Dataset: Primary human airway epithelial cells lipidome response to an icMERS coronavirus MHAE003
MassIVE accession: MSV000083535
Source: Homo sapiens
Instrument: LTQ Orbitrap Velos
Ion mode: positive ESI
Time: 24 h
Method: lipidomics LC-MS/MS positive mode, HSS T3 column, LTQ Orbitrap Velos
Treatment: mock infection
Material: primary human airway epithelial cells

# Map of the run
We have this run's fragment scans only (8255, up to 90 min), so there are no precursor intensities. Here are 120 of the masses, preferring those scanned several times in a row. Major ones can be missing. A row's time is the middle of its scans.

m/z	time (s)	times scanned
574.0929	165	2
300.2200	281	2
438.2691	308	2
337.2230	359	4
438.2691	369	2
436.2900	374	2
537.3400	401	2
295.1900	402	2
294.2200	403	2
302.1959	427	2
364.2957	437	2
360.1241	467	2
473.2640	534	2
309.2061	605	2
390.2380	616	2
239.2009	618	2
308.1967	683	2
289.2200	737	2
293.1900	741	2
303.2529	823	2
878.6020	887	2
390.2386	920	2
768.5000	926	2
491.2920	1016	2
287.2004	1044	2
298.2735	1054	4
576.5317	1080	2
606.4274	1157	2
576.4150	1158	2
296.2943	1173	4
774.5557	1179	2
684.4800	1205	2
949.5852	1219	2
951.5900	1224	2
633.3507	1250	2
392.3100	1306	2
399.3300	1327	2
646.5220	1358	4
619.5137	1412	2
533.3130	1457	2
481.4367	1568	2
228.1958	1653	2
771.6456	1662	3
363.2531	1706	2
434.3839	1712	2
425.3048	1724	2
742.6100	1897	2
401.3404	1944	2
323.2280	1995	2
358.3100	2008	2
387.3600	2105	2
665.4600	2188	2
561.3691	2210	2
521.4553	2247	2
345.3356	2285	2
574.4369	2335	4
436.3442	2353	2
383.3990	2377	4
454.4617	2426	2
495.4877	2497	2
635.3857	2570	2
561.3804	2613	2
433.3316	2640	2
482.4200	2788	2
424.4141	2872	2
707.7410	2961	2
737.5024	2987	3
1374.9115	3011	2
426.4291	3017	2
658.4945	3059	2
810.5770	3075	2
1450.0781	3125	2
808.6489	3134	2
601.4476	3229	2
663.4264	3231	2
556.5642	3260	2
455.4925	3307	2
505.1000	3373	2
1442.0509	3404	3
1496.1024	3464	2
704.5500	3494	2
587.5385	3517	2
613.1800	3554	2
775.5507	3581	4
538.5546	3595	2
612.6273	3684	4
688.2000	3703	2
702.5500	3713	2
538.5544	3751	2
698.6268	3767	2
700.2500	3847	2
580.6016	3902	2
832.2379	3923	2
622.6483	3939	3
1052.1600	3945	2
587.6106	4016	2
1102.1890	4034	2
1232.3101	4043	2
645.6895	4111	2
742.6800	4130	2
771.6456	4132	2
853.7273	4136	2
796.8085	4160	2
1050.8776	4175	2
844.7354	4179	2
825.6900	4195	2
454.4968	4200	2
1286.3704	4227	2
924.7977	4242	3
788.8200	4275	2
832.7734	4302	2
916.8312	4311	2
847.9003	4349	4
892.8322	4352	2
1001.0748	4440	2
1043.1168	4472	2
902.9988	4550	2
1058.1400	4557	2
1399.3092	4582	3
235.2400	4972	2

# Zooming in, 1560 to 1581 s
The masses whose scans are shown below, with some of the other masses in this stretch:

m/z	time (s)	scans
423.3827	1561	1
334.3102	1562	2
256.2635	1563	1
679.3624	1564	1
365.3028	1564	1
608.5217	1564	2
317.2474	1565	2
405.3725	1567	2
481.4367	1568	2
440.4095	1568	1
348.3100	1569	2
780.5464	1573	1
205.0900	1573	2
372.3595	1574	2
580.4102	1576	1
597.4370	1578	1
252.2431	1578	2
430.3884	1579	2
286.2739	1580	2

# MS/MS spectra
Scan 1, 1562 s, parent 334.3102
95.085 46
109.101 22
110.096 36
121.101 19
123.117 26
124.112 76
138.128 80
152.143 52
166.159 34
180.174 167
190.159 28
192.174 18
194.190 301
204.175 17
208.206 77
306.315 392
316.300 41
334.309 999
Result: The ion is C22H40NO+. (p = 0.99).
Annotated peaks: 95.085 C7H11+; 109.101 C8H13+; 110.096 C7H12N+; 121.101 C9H13+; 123.117 C9H15+; 124.112 C8H14N+; 138.128 C9H16N+ (loss of C13H24O); 152.143 C10H18N+ (loss of C12H22O); 166.159 C11H20N+ (loss of C11H20O); 180.174 C12H22N+ (loss of C10H18O); 190.159 C13H20N+ (loss of C9H20O); 192.174 C13H22N+ (loss of C9H18O); 194.190 C13H24N+ (loss of C9H16O); 204.175 C14H22N+ (loss of C8H18O); 208.206 C14H26N+ (loss of C8H14O); 306.315 C21H40N+ (loss of CO); 316.300 C22H38N+ (loss of H2O); 334.309 C22H40NO+ precursor

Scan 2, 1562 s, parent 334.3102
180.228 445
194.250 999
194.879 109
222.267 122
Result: Ion formula probably C22H40NO+.

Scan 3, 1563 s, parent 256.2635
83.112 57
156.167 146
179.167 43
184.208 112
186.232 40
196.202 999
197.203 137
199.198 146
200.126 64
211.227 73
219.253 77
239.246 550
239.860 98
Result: Ion formula probably C16H34NO+. A better scan would help confirm this. Some main peaks are unassigned, so the spectrum may be mixed.

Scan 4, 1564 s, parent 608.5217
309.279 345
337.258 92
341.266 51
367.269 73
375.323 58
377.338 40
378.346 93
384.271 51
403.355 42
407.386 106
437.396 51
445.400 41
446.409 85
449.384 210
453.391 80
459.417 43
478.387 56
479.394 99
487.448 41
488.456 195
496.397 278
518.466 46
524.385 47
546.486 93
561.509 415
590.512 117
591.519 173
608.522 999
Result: Likely inorganic or metal-containing ion. A better scan would help confirm this. (p = 0.65)

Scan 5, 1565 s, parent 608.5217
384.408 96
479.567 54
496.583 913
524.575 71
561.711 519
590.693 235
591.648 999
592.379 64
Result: Likely inorganic or metal-containing ion. A better scan would help confirm this. (p = 0.67)

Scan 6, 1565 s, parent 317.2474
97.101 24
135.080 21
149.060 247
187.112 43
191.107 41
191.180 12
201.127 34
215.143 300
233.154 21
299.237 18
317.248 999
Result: The ion is C21H33O2+. (p = 0.98).
Annotated peaks: 97.101 C7H13+; 135.080 C9H11O+ (loss of C12H22O); 149.060 C9H9O2+ (loss of C12H24); 187.112 C13H15O+ (loss of C8H18O); 191.107 C12H15O2+ (loss of C9H18); 191.180 C14H23+ (loss of C7H10O2); 201.127 C14H17O+ (loss of C7H16O); 215.143 C15H19O+ (loss of C6H14O); 233.154 C15H21O2+ (loss of C6H12); 299.237 C21H31O+ (loss of H2O); 317.248 C21H33O2+ precursor

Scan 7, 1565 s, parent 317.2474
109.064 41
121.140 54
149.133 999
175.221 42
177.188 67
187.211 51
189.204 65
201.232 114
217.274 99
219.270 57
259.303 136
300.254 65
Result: Ion formula probably C21H33O2+. (p = 0.79).
Ranked candidates for C21H32O2 [M+H]+: CC(C)=CC1C(C(=O)OCCC2=CCC3CC2C3(C)C)C1(C)C (0.11); CC1C2CC(C(=O)OC3(C)C4CC5CC(C4)CC3C5)C(C2)C1C (0.07); 3-Ethynyl-5alpha-androstane-3beta,17beta-diol, C#CC1(O)CCC2(C)C(CCC3C4CCC(O)C4(C)CCC32)C1 (0.06); other (0.76)
Annotated peaks: 109.064 C7H9O+; 149.133 C11H17+ (loss of C10H16O2)

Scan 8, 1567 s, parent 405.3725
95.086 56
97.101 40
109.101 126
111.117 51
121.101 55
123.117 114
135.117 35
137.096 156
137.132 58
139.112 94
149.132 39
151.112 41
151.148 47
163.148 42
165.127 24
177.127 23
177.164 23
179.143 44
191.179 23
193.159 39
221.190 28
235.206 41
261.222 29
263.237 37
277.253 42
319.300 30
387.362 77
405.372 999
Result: Ion formula probably C27H49O2+. (p = 0.80).
Annotated peaks: 95.086 C7H11+; 97.101 C7H13+; 109.101 C8H13+; 111.117 C8H15+; 121.101 C9H13+; 123.117 C9H15+; 135.117 C10H15+; 137.096 C9H13O+; 137.132 C10H17+; 139.112 C9H15O+; 149.132 C11H17+; 151.112 C10H15O+; 151.148 C11H19+; 163.148 C12H19+; 165.127 C11H17O+; 177.127 C12H17O+; 177.164 C13H21+; 179.143 C12H19O+; 191.179 C14H23+; 193.159 C13H21O+; 221.190 C15H25O+ (loss of C12H24O); 235.206 C16H27O+ (loss of C11H22O); 261.222 C18H29O+ (loss of C9H20O); 263.237 C18H31O+ (loss of C9H18O); 277.253 C19H33O+ (loss of C8H16O); 319.300 C22H39O+ (loss of C5H10O); 387.362 C27H47O+ (loss of H2O); 405.372 C27H49O2+ precursor

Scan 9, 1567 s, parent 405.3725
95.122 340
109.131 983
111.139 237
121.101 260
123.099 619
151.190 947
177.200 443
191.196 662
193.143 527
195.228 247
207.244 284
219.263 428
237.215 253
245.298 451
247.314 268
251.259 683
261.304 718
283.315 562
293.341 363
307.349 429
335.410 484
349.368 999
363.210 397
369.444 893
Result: Ion formula probably C27H49O2+. A better scan would help confirm this. Some main peaks are unassigned, so the spectrum may be mixed.

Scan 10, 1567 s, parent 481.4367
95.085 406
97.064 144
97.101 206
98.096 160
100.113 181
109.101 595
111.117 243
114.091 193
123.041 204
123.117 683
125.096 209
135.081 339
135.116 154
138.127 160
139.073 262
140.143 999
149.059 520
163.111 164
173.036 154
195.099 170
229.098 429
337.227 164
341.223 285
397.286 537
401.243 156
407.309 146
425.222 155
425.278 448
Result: By mass alone: 140.143 C9H18N+, 138.127 C9H16N+, 135.116 C10H15+, 135.081 C9H11O+, 123.117 C9H15+, 111.117 C8H15+, 109.101 C8H13+, 100.113 C6H14N+, 98.096 C6H12N+, 97.101 C7H13+, 95.085 C7H11+. Formula candidates: C29H57N2O3+ 0.14.

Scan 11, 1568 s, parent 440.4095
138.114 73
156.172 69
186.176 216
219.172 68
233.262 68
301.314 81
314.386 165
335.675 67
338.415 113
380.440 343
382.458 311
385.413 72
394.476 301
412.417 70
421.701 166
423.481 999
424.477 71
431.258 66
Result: Ion formula probably C27H54NO3+. A better scan would help confirm this.

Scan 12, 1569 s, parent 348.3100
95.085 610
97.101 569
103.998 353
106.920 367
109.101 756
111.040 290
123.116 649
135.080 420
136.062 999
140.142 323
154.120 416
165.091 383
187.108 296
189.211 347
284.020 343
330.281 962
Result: Ion formula probably C19H42NO4+. Another ion of the same compound would help confirm this.

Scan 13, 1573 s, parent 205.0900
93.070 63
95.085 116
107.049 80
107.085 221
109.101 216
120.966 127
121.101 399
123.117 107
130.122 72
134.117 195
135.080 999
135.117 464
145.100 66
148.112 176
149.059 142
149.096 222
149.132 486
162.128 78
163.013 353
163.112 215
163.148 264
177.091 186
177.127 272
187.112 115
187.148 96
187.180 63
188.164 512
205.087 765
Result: By mass alone: 134.117 C6H16NO2+, 123.117 C9H15+, 109.101 C8H13+, 95.085 C7H11+.

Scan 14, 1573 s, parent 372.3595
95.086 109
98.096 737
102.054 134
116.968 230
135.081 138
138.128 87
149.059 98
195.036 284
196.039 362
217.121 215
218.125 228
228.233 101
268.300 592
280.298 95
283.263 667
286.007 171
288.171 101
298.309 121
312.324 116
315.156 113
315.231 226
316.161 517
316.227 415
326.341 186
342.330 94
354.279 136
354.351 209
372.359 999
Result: Precursor loses H2O to 354.351. By mass alone: 138.128 C9H16N+, 135.081 C9H11O+, 102.054 C4H8NO2+, 98.096 C6H12N+, 95.086 C7H11+.

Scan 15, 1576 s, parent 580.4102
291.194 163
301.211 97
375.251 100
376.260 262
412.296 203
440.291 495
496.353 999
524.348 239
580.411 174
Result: Ion formula probably C35H54N3O4+. (p = 0.61).
Annotated peaks: 301.211 C15H29N2O4+; 376.260 C21H34N3O3+; 412.296 C25H38N3O2+ (loss of C10H16O2); 440.291 C26H38N3O3+ (loss of C9H16O); 496.353 C30H46N3O3+ (loss of C5H8O); 524.348 C31H46N3O4+ (loss of C4H8); 580.411 C35H54N3O4+ precursor

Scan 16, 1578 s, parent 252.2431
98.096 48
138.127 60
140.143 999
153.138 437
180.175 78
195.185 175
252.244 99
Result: Ion C15H30N3+, likely [M+H]+ of C15H29N3; structure open. (p = 0.98).
Annotated peaks: 98.096 C6H12N+ (loss of C9H18N2); 138.127 C9H16N+ (loss of C6H14N2); 140.143 C9H18N+ (loss of C6H12N2); 153.138 C9H17N2+ (loss of C6H13N); 180.175 C12H22N+ (loss of C3H8N2); 195.185 C12H23N2+ (loss of C3H7N); 252.244 C15H30N3+ precursor

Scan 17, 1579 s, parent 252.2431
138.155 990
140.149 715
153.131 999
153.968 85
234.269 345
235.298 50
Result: The ion is C15H30N3+. A better scan would help confirm this. Some main peaks are unassigned, so the spectrum may be mixed.

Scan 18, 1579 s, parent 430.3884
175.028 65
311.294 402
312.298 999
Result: Ion formula probably C25H52NO4+. A better scan would help confirm this. Some main peaks are unassigned, so the spectrum may be mixed.

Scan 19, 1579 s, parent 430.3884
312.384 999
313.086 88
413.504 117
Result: Ion formula probably C25H52NO4+. A better scan would help confirm this.

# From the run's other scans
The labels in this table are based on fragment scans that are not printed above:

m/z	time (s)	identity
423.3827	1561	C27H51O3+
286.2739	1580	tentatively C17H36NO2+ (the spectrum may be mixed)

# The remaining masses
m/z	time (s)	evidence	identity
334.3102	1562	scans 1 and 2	C22H40NO+
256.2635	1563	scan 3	tentatively C16H34NO+ (the spectrum may be mixed)
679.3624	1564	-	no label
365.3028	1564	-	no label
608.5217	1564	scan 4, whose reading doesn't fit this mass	no label
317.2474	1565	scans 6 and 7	C21H33O2+
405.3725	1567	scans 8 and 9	tentatively C27H49O2+
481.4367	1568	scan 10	no label
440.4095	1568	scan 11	tentatively C27H54NO3+
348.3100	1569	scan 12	tentatively C19H42NO4+
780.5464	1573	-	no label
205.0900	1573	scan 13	no label
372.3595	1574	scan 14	no label
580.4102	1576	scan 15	tentatively C35H54N3O4+
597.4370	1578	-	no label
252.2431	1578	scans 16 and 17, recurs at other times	probably C15H29N3 [M+H]+ (perhaps background, or a peak's tail)
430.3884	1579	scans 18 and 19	tentatively C25H52NO4+ (the spectrum may be mixed)